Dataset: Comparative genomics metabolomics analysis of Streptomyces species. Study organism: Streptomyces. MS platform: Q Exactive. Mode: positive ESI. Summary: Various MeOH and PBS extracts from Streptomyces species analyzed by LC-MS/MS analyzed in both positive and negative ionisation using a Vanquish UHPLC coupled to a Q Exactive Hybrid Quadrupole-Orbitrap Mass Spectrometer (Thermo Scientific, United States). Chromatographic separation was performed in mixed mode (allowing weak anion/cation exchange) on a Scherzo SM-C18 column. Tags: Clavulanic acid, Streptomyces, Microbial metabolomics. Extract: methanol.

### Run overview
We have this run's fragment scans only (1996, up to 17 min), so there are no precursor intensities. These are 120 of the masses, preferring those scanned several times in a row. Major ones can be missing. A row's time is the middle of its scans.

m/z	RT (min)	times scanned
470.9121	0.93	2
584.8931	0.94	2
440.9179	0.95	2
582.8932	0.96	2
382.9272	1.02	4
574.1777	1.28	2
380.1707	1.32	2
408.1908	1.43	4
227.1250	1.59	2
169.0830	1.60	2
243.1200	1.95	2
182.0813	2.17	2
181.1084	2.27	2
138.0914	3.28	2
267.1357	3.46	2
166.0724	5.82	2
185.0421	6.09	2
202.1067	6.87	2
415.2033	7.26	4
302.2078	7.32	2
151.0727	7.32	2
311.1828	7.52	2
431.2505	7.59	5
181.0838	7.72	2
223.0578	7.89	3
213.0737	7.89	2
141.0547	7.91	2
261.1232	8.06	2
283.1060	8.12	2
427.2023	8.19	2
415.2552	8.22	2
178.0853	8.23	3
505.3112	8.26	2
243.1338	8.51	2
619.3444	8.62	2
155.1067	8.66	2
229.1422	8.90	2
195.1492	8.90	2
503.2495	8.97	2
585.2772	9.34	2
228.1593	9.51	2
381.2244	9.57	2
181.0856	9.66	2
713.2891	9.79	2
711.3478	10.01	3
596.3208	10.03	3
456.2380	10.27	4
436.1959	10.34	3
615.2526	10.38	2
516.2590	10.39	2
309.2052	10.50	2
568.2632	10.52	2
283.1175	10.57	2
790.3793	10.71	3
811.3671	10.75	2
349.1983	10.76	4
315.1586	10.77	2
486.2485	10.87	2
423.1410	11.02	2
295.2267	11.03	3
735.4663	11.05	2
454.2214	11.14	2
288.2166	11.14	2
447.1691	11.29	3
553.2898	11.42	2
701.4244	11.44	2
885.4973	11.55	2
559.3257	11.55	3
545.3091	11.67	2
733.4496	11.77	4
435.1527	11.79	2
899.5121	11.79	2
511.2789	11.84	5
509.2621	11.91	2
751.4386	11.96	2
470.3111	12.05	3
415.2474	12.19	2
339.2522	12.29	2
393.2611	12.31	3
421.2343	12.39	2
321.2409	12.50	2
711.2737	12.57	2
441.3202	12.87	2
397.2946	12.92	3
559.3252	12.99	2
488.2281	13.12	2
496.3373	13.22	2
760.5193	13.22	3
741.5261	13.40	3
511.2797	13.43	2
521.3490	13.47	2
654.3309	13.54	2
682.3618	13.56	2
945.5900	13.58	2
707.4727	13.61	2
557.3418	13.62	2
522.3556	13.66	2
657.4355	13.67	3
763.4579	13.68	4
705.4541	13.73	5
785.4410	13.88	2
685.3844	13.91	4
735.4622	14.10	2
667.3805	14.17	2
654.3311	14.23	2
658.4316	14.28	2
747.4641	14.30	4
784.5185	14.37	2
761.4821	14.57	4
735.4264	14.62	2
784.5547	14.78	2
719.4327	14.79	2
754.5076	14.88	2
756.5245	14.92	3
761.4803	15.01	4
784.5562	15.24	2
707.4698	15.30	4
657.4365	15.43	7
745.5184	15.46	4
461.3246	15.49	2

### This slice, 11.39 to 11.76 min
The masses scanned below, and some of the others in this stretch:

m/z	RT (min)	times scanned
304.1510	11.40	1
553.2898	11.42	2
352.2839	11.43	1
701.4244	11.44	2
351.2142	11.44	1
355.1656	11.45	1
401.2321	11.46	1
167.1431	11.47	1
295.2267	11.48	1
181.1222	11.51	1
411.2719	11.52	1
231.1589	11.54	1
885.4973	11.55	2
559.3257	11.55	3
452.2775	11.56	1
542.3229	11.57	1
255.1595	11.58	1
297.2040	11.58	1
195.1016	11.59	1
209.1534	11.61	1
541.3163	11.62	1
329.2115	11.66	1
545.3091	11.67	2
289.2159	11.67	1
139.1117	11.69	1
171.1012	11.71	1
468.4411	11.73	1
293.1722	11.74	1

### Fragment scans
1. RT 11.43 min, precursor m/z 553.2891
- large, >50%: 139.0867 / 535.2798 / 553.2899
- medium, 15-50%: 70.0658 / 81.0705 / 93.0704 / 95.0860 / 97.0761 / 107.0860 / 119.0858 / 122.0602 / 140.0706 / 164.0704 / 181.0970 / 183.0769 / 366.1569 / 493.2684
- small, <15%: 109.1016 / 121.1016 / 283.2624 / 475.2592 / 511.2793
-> Best ion formula, uncertain: C31H41N2O7+.
Annotated peaks:
m/z 70.0658 C4H8N+
m/z 81.0705 C6H9+
m/z 93.0704 C7H9+
m/z 95.0860 C7H11+
m/z 97.0761 C5H9N2+
m/z 107.0860 C8H11+
m/z 109.1016 C8H13+
m/z 119.0858 C9H11+
m/z 121.1016 C9H13+
m/z 122.0602 C7H8NO+
m/z 139.0867 C7H11N2O+
m/z 140.0706 C7H10NO2+
m/z 164.0704 C9H10NO2+
m/z 181.0970 C9H13N2O2+
m/z 183.0769 C8H11N2O3+
m/z 366.1569 C21H22N2O4+•
m/z 475.2592 C29H35N2O4+ loss of C2H6O3
m/z 535.2798 C31H39N2O6+ loss of H2O
m/z 553.2899 C31H41N2O7+ (precursor)

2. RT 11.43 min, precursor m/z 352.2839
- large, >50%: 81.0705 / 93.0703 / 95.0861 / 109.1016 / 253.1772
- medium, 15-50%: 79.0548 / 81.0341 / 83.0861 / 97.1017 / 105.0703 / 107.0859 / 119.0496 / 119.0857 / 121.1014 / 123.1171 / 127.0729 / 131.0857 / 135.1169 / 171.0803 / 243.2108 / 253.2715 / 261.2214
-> Composition C21H38NO3+; not identified further.
Annotated peaks:
m/z 79.0548 C6H7+
m/z 81.0341 C5H5O+
m/z 81.0705 C6H9+
m/z 83.0861 C6H11+
m/z 93.0703 C7H9+
m/z 95.0861 C7H11+
m/z 97.1017 C7H13+
m/z 105.0703 C8H9+
m/z 107.0859 C8H11+
m/z 109.1016 C8H13+
m/z 119.0496 C8H7O+
m/z 119.0857 C9H11+
m/z 121.1014 C9H13+
m/z 123.1171 C9H15+
m/z 131.0857 C10H11+
m/z 135.1169 C10H15+
m/z 171.0803 C12H11O+
m/z 243.2108 C18H27+
m/z 261.2214 C18H29O+ loss of C3H9NO2

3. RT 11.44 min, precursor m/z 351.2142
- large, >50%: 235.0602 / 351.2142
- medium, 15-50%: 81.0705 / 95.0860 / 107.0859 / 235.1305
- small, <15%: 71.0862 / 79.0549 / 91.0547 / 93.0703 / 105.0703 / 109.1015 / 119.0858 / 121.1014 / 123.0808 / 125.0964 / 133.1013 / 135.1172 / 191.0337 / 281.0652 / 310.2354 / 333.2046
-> C18H32NaO5+; most likely C18H32O5 as [M+Na]+. No structure assigned. This scan alone may not settle the call.
Annotated peaks:
m/z 71.0862 C5H11+
m/z 79.0549 C6H7+
m/z 81.0705 C6H9+
m/z 91.0547 C7H7+
m/z 93.0703 C7H9+
m/z 95.0860 C7H11+
m/z 105.0703 C8H9+
m/z 107.0859 C8H11+
m/z 109.1015 C8H13+
m/z 119.0858 C9H11+
m/z 121.1014 C9H13+
m/z 123.0808 C8H11O+
m/z 125.0964 C8H13O+
m/z 133.1013 C10H13+
m/z 135.1172 C10H15+
m/z 235.1305 C12H20NaO3+
m/z 333.2046 C18H30NaO4+ loss of H2O
m/z 351.2142 C18H32NaO5+ (precursor)

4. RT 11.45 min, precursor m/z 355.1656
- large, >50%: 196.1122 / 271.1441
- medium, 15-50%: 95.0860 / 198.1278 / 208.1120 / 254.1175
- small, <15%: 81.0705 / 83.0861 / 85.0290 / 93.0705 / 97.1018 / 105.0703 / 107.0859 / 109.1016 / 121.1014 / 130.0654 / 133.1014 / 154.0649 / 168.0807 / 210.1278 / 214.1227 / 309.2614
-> C20H23N2O4+; most likely C20H22N2O4 as [M+H]+. No structure assigned.
Annotated peaks:
m/z 81.0705 C6H9+
m/z 83.0861 C6H11+
m/z 85.0290 C4H5O2+
m/z 93.0705 C7H9+
m/z 95.0860 C7H11+
m/z 97.1018 C7H13+
m/z 105.0703 C8H9+
m/z 107.0859 C8H11+
m/z 109.1016 C8H13+
m/z 121.1014 C9H13+
m/z 130.0654 C9H8N+
m/z 133.1014 C10H13+
m/z 154.0649 C11H8N+
m/z 168.0807 C12H10N+
m/z 196.1122 C14H14N+
m/z 198.1278 C14H16N+
m/z 208.1120 C15H14N+
m/z 210.1278 C15H16N+
m/z 214.1227 C14H16NO+
m/z 254.1175 C16H16NO2+
m/z 271.1441 C16H19N2O2+ loss of C4H4O2

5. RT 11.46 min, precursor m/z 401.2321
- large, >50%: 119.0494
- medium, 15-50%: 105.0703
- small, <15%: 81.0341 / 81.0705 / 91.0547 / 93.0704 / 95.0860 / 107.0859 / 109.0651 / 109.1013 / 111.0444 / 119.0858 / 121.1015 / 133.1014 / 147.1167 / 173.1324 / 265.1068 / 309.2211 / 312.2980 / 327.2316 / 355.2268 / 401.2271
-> Formula only (level 4): ion C24H33O5+; adduct uncertain.
Annotated peaks:
m/z 91.0547 C7H7+
m/z 95.0860 C7H11+
m/z 105.0703 C8H9+
m/z 109.0651 C7H9O+
m/z 119.0494 C8H7O+
m/z 119.0858 C9H11+
m/z 121.1015 C9H13+
m/z 309.2211 C22H29O+ loss of C2H4O4
m/z 327.2316 C22H31O2+ loss of C2H2O3
m/z 355.2268 C23H31O3+ loss of CH2O2

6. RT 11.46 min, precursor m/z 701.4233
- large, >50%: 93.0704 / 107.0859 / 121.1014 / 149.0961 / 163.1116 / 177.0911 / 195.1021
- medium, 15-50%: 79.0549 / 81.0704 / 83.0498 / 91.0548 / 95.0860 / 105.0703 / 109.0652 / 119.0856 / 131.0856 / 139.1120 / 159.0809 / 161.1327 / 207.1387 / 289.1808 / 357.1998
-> [M+H]+ of C40H60O10; a weak lead is Efomycin K, CC(O)C(C)C=CC(=O)C(C)C(O)C(C)C1OC(=O)C=CC=CC(C)C(C(C)C(O)C(C)C(=O)C=CC(C)C(C)O)OC(=O)C=CC=CC1C or something close to it.
Candidates for C40H60O10 [M+H]+, with the chance of each:
Efomycin K, CC(O)C(C)C=CC(=O)C(C)C(O)C(C)C1OC(=O)C=CC=CC(C)C(C(C)C(O)C(C)C(=O)C=CC(C)C(C)O)OC(=O)C=CC=CC1C: 26%
C=C(CCCC)C(O)C(C)=CC=CC1OC(=O)CC2OC(CC2C)C(O)C(O)C(=C)C=C(C)C(C)C(O)CC(=O)C(C)CC(=O)C2CCC1O2 (in silico): 3%
something else: 71%
Annotated peaks:
m/z 79.0549 C6H7+
m/z 81.0704 C6H9+
m/z 83.0498 C5H7O+
m/z 91.0548 C7H7+
m/z 93.0704 C7H9+
m/z 95.0860 C7H11+
m/z 105.0703 C8H9+
m/z 107.0859 C8H11+
m/z 109.0652 C7H9O+
m/z 119.0856 C9H11+
m/z 121.1014 C9H13+
m/z 131.0856 C10H11+
m/z 139.1120 C9H15O+
m/z 149.0961 C10H13O+
m/z 159.0809 C11H11O+
m/z 161.1327 C12H17+
m/z 163.1116 C11H15O+
m/z 177.0911 C11H13O2+
m/z 195.1021 C11H15O3+
m/z 207.1387 C13H19O2+
m/z 289.1808 C18H25O3+

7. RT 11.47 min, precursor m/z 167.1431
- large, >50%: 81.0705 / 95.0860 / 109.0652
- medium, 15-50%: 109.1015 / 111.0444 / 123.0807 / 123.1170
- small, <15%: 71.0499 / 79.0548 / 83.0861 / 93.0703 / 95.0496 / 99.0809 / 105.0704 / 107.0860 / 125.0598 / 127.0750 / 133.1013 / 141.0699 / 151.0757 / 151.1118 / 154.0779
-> C11H19O+; most likely C11H18O as [M+H]+. No structure assigned.
Candidates for C11H18O [M+H]+, with the chance of each:
2-(4-methylcyclohex-3-en-1-yl)but-3-en-2-ol, C=CC(C)(O)C1CC=C(C)CC1: 5%
3-[(1S)-4-methylcyclohex-3-en-1-yl]but-2-en-1-ol, CC1=CCC(C(C)=CCO)CC1: 4%
Nopol, CC1(C)C2CC=C(CCO)C1C2: 4%
something else: 87%
Annotated peaks:
m/z 71.0499 C4H7O+ loss of C7H12
m/z 79.0548 C6H7+ loss of C5H12O
m/z 81.0705 C6H9+ loss of C5H10O
m/z 83.0861 C6H11+ loss of C5H8O
m/z 93.0703 C7H9+ loss of C4H10O
m/z 95.0496 C6H7O+ loss of C5H12
m/z 95.0860 C7H11+ loss of C4H8O
m/z 99.0809 C6H11O+ loss of C5H8
m/z 105.0704 C8H9+
m/z 107.0860 C8H11+ loss of C3H8O
m/z 109.0652 C7H9O+ loss of C4H10
m/z 109.1015 C8H13+ loss of C3H6O
m/z 123.0807 C8H11O+ loss of C3H8
m/z 123.1170 C9H15+ loss of C2H4O
m/z 133.1013 C10H13+
m/z 151.1118 C10H15O+ loss of CH4

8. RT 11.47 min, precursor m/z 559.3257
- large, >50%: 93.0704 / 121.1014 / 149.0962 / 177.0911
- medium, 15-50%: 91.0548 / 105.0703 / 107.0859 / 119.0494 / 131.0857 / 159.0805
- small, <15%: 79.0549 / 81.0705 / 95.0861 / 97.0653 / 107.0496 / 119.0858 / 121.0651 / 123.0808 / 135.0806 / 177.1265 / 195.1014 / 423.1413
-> Best ion formula, uncertain: C32H47O8+. This ion alone may not settle the call.
Annotated peaks:
m/z 79.0549 C6H7+
m/z 81.0705 C6H9+
m/z 91.0548 C7H7+
m/z 93.0704 C7H9+
m/z 95.0861 C7H11+
m/z 97.0653 C6H9O+
m/z 105.0703 C8H9+
m/z 107.0496 C7H7O+
m/z 107.0859 C8H11+
m/z 119.0494 C8H7O+
m/z 119.0858 C9H11+
m/z 121.0651 C8H9O+
m/z 121.1014 C9H13+
m/z 123.0808 C8H11O+
m/z 131.0857 C10H11+
m/z 135.0806 C9H11O+
m/z 149.0962 C10H13O+
m/z 159.0805 C11H11O+
m/z 177.0911 C11H13O2+
m/z 195.1014 C11H15O3+

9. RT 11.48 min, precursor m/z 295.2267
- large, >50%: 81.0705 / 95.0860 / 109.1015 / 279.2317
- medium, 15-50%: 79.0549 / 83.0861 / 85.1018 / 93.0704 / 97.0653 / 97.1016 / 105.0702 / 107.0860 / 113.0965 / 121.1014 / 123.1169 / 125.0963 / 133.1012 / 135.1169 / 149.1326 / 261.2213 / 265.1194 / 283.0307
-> Composition C18H31O3+; not identified further.
Annotated peaks:
m/z 79.0549 C6H7+
m/z 81.0705 C6H9+
m/z 83.0861 C6H11+
m/z 85.1018 C6H13+
m/z 93.0704 C7H9+
m/z 95.0860 C7H11+
m/z 97.0653 C6H9O+
m/z 97.1016 C7H13+
m/z 105.0702 C8H9+
m/z 107.0860 C8H11+
m/z 109.1015 C8H13+
m/z 113.0965 C7H13O+
m/z 121.1014 C9H13+
m/z 123.1169 C9H15+
m/z 125.0963 C8H13O+
m/z 133.1012 C10H13+
m/z 135.1169 C10H15+
m/z 149.1326 C11H17+

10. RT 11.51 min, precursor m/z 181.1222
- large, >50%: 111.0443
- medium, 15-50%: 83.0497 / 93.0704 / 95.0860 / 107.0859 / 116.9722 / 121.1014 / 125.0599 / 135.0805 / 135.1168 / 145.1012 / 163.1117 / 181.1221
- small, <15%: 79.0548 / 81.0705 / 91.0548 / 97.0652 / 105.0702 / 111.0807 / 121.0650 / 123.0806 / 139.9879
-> C11H17O2+; most likely C11H16O2 as [M+H]+. No structure assigned.
Annotated peaks:
m/z 79.0548 C6H7+
m/z 81.0705 C6H9+
m/z 83.0497 C5H7O+ loss of C6H10O
m/z 91.0548 C7H7+ loss of C4H10O2
m/z 93.0704 C7H9+ loss of C4H8O2
m/z 95.0860 C7H11+ loss of C4H6O2
m/z 97.0652 C6H9O+ loss of C5H8O
m/z 105.0702 C8H9+ loss of C3H8O2
m/z 107.0859 C8H11+ loss of C3H6O2
m/z 111.0443 C6H7O2+ loss of C5H10
m/z 111.0807 C7H11O+ loss of C4H6O
m/z 121.0650 C8H9O+ loss of C3H8O
m/z 121.1014 C9H13+ loss of C2H4O2
m/z 123.0806 C8H11O+ loss of C3H6O
m/z 125.0599 C7H9O2+ loss of C4H8
m/z 135.0805 C9H11O+ loss of C2H6O
m/z 135.1168 C10H15+ loss of CH2O2
m/z 145.1012 C11H13+ loss of 2 H2O
m/z 163.1117 C11H15O+ loss of H2O
m/z 181.1221 C11H17O2+ (precursor)

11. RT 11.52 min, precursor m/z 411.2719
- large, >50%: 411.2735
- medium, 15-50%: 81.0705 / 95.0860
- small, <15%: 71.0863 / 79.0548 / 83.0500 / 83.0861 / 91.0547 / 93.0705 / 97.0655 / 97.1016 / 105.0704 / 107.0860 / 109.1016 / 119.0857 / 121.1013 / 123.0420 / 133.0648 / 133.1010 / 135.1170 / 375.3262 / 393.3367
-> Small ions: 135.1170 C10H15+, 133.1010 C10H13+, 121.1013 C9H13+, 119.0857 C9H11+, 109.1016 C8H13+, 107.0860 C8H11+, 105.0704 C8H9+, 97.1016 C7H13+, 97.0655 C6H9O+, 95.0860 C7H11+, 93.0705 C7H9+, 91.0547 C7H7+, 83.0861 C6H11+, 81.0705 C6H9+, 79.0548 C6H7+. Possible markers: 91.0547 (benzyl or tropylium). Ranked ion formulas (unconfirmed): C21H40NaO6+ 0.10. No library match.

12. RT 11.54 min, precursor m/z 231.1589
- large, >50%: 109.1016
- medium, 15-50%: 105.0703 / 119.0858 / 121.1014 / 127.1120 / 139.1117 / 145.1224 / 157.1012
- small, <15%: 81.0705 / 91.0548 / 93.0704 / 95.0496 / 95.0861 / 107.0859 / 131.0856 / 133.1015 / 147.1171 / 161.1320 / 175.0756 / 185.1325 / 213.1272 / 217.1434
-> C12H23O4+; most likely C12H22O4 as [M+H]+. No structure assigned.
Annotated peaks:
m/z 81.0705 C6H9+
m/z 91.0548 C7H7+
m/z 93.0704 C7H9+
m/z 95.0496 C6H7O+
m/z 95.0861 C7H11+
m/z 105.0703 C8H9+
m/z 107.0859 C8H11+
m/z 109.1016 C8H13+
m/z 119.0858 C9H11+
m/z 121.1014 C9H13+
m/z 127.1120 C8H15O+
m/z 131.0856 C10H11+
m/z 133.1015 C10H13+
m/z 139.1117 C9H15O+ loss of C3H8O3
m/z 145.1224 C8H17O2+ loss of C4H6O2
m/z 147.1171 C11H15+
m/z 217.1434 C11H21O4+ loss of CH2

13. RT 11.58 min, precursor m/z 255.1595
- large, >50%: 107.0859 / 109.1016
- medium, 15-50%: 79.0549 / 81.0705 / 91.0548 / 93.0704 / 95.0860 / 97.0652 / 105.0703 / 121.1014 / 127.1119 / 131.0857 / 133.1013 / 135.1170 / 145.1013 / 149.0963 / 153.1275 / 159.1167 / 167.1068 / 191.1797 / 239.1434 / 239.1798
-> Best ion formula, uncertain: C14H23O4+.
Annotated peaks:
m/z 79.0549 C6H7+
m/z 81.0705 C6H9+
m/z 91.0548 C7H7+
m/z 93.0704 C7H9+
m/z 95.0860 C7H11+
m/z 97.0652 C6H9O+
m/z 105.0703 C8H9+
m/z 107.0859 C8H11+
m/z 109.1016 C8H13+
m/z 121.1014 C9H13+
m/z 127.1119 C8H15O+
m/z 131.0857 C10H11+
m/z 133.1013 C10H13+
m/z 135.1170 C10H15+
m/z 145.1013 C11H13+
m/z 149.0963 C10H13O+
m/z 153.1275 C10H17O+
m/z 159.1167 C12H15+
m/z 167.1068 C10H15O2+ loss of C4H8O2

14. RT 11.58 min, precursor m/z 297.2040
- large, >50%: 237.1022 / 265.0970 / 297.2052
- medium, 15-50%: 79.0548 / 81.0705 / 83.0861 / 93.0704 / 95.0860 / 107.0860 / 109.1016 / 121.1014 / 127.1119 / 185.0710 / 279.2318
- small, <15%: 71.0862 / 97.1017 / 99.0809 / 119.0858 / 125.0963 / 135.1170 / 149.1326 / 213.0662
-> Small ions: 127.1119 C8H15O+, 99.0809 C6H11O+, 97.1017 C7H13+, 95.0860 C7H11+, 93.0704 C7H9+, 83.0861 C6H11+, 81.0705 C6H9+, 79.0548 C6H7+, 71.0862 C5H11+. No formula scored well. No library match.

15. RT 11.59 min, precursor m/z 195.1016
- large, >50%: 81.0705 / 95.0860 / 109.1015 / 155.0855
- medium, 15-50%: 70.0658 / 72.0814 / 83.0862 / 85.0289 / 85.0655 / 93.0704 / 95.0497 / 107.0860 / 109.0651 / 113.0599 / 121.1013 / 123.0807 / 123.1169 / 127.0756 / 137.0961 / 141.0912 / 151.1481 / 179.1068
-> Neutral losses: C2H2O3 to 121.1013, C3H2O3 to 109.1015. Small ions: 141.0912 C8H13O2+, 137.0961 C9H13O+, 127.0756 C7H11O2+, 123.1169 C9H15+, 123.0807 C8H11O+, 121.1013 C9H13+, 113.0599 C6H9O2+, 109.1015 C8H13+, 109.0651 C7H9O+, 107.0860 C8H11+, 95.0860 C7H11+, 95.0497 C6H7O+, 93.0704 C7H9+, 85.0655 C5H9O+, 85.0289 C4H5O2+, 83.0862 C6H11+, 81.0705 C6H9+, 72.0814 C4H10N+, 70.0658 C4H8N+. Possible markers: 70.0658 (proline immonium). No formula scored well. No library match.

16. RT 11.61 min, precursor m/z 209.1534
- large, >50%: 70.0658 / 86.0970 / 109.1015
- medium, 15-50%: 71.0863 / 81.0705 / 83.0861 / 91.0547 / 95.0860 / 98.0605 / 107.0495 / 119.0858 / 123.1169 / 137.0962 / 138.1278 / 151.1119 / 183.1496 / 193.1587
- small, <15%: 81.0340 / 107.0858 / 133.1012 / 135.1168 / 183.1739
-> Small ions: 151.1119 C10H15O+, 138.1278 C9H16N+, 137.0962 C9H13O+, 135.1168 C10H15+, 133.1012 C10H13+, 123.1169 C9H15+, 119.0858 C9H11+, 109.1015 C8H13+, 107.0858 C8H11+, 107.0495 C7H7O+, 95.0860 C7H11+, 91.0547 C7H7+, 86.0970 C5H12N+, 83.0861 C6H11+, 81.0705 C6H9+, 81.0340 C5H5O+. Possible markers: 91.0547 (benzyl or tropylium), 86.0970 (leucine or isoleucine immonium). No formula scored well. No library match.

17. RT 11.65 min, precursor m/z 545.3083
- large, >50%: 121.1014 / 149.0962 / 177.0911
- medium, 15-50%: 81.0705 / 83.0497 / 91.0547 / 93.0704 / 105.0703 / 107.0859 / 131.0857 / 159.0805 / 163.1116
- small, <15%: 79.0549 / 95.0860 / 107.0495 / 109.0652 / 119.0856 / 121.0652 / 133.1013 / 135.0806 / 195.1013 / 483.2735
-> Best ion formula, uncertain: C31H45O8+.
Annotated peaks:
m/z 79.0549 C6H7+
m/z 81.0705 C6H9+
m/z 83.0497 C5H7O+
m/z 91.0547 C7H7+
m/z 93.0704 C7H9+
m/z 95.0860 C7H11+
m/z 105.0703 C8H9+
m/z 107.0495 C7H7O+
m/z 107.0859 C8H11+
m/z 109.0652 C7H9O+
m/z 119.0856 C9H11+
m/z 121.0652 C8H9O+
m/z 121.1014 C9H13+
m/z 131.0857 C10H11+
m/z 133.1013 C10H13+
m/z 135.0806 C9H11O+
m/z 149.0962 C10H13O+
m/z 159.0805 C11H11O+
m/z 163.1116 C11H15O+
m/z 177.0911 C11H13O2+
m/z 195.1013 C11H15O3+
m/z 483.2735 C29H39O6+ loss of C2H6O2

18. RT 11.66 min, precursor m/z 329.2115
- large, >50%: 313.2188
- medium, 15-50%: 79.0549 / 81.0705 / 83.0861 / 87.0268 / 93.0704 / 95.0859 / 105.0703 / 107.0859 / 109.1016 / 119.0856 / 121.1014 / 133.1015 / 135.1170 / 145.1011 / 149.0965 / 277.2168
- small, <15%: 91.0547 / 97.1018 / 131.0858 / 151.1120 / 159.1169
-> Composition C21H29O3+; not identified further.
Candidates for C21H28O3 [M+H]+, with the chance of each:
Pyrethrin I, C=CC=CCC1=C(C)C(OC(=O)C2C(C=C(C)C)C2(C)C)CC1=O: 14%
something else: 86%
Annotated peaks:
m/z 79.0549 C6H7+
m/z 81.0705 C6H9+
m/z 83.0861 C6H11+
m/z 91.0547 C7H7+
m/z 93.0704 C7H9+
m/z 95.0859 C7H11+
m/z 97.1018 C7H13+
m/z 105.0703 C8H9+
m/z 107.0859 C8H11+
m/z 109.1016 C8H13+
m/z 119.0856 C9H11+
m/z 121.1014 C9H13+
m/z 131.0858 C10H11+
m/z 133.1015 C10H13+
m/z 135.1170 C10H15+
m/z 145.1011 C11H13+
m/z 149.0965 C10H13O+
m/z 151.1120 C10H15O+
m/z 159.1169 C12H15+

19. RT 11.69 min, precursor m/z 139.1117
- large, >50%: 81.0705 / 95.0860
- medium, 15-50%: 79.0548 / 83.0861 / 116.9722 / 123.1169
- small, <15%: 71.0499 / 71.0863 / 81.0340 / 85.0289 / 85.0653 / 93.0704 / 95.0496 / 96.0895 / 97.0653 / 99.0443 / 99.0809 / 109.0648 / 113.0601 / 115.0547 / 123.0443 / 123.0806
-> Composition C9H15O+; not identified further.
Annotated peaks:
m/z 71.0499 C4H7O+ loss of C5H8
m/z 71.0863 C5H11+ loss of C4H4O
m/z 79.0548 C6H7+ loss of C3H8O
m/z 81.0340 C5H5O+ loss of C4H10
m/z 81.0705 C6H9+ loss of C3H6O
m/z 83.0861 C6H11+ loss of C3H4O
m/z 85.0653 C5H9O+ loss of C4H6
m/z 93.0704 C7H9+ loss of C2H6O
m/z 95.0496 C6H7O+ loss of C3H8
m/z 95.0860 C7H11+ loss of C2H4O
m/z 97.0653 C6H9O+ loss of C3H6
m/z 99.0809 C6H11O+ loss of C3H4
m/z 109.0648 C7H9O+ loss of C2H6
m/z 123.0806 C8H11O+ loss of CH4

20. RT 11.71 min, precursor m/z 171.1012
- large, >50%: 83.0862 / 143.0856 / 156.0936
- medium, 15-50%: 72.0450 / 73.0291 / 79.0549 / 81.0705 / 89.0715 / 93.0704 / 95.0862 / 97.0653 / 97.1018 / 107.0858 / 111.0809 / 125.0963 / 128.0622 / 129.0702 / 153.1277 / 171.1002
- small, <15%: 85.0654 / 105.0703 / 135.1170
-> C9H15O3+; most likely C9H14O3 as [M+H]+. No structure assigned. This scan alone may not settle the call.
Annotated peaks:
m/z 73.0291 C3H5O2+ loss of C6H10O
m/z 79.0549 C6H7+ loss of C3H8O3
m/z 81.0705 C6H9+ loss of C3H6O3
m/z 83.0862 C6H11+ loss of C3H4O3
m/z 85.0654 C5H9O+ loss of C4H6O2
m/z 93.0704 C7H9+ loss of C2H6O3
m/z 95.0862 C7H11+ loss of C2H4O3
m/z 97.0653 C6H9O+ loss of C3H6O2
m/z 97.1018 C7H13+ loss of C2H2O3
m/z 105.0703 C8H9+
m/z 107.0858 C8H11+ loss of CH2O2 + H2O
m/z 111.0809 C7H11O+ loss of C2H4O2
m/z 125.0963 C8H13O+ loss of CH2O2
m/z 171.1002 C9H15O3+ (precursor)

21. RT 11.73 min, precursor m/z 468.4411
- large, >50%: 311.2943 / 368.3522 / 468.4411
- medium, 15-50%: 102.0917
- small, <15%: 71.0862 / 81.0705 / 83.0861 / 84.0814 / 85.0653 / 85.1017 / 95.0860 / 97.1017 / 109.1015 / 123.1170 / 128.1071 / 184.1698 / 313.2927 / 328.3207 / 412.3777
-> [M+H]+ of C29H57NO3; probably CCCCCCCCCCCCCCCCCC(=O)OCCN1C(C)(C)CC(O)CC1(C)C or a near isomer.
Annotated peaks:
m/z 71.0862 C5H11+
m/z 81.0705 C6H9+
m/z 83.0861 C6H11+
m/z 84.0814 C5H10N+
m/z 85.0653 C5H9O+
m/z 95.0860 C7H11+
m/z 102.0917 C5H12NO+
m/z 123.1170 C9H15+
m/z 311.2943 C20H39O2+
m/z 328.3207 C20H42NO2+
m/z 368.3522 C23H46NO2+
m/z 468.4411 C29H58NO3+ (precursor)

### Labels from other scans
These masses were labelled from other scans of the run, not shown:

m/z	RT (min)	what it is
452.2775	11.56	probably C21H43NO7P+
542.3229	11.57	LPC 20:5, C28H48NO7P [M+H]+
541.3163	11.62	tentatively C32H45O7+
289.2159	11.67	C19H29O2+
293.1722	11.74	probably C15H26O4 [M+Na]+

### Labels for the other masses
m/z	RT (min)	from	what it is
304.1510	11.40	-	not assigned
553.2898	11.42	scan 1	tentatively C31H41N2O7+
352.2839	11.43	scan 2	C21H38NO3+
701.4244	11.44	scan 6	tentatively Efomycin K or an isomer, C40H60O10 [M+H]+
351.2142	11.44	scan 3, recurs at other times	probably C18H32O5 [M+Na]+ (perhaps background, or a peak's tail)
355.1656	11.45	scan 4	probably C20H22N2O4 [M+H]+
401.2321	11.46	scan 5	C24H33O5+
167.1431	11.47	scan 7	probably C11H18O [M+H]+
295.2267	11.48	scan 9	C18H31O3+
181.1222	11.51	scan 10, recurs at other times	probably C11H16O2 [M+H]+ (perhaps background, or a peak's tail)
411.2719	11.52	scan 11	not assigned
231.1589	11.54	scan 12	probably C12H22O4 [M+H]+
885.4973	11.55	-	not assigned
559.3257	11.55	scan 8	tentatively C32H47O8+
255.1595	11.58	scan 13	tentatively C14H23O4+
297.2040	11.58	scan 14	not assigned
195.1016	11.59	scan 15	not assigned
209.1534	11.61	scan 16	not assigned
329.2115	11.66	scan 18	C21H29O3+
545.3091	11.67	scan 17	tentatively C31H45O8+
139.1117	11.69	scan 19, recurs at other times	C9H15O+ (perhaps background, or a peak's tail)
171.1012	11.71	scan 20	probably C9H14O3 [M+H]+
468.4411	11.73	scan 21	likely CCCCCCCCCCCCCCCCCC(=O)OCCN1C(C)(C)CC(O)CC1(C)C or an isomer, C29H57NO3 [M+H]+, usually a lab contaminant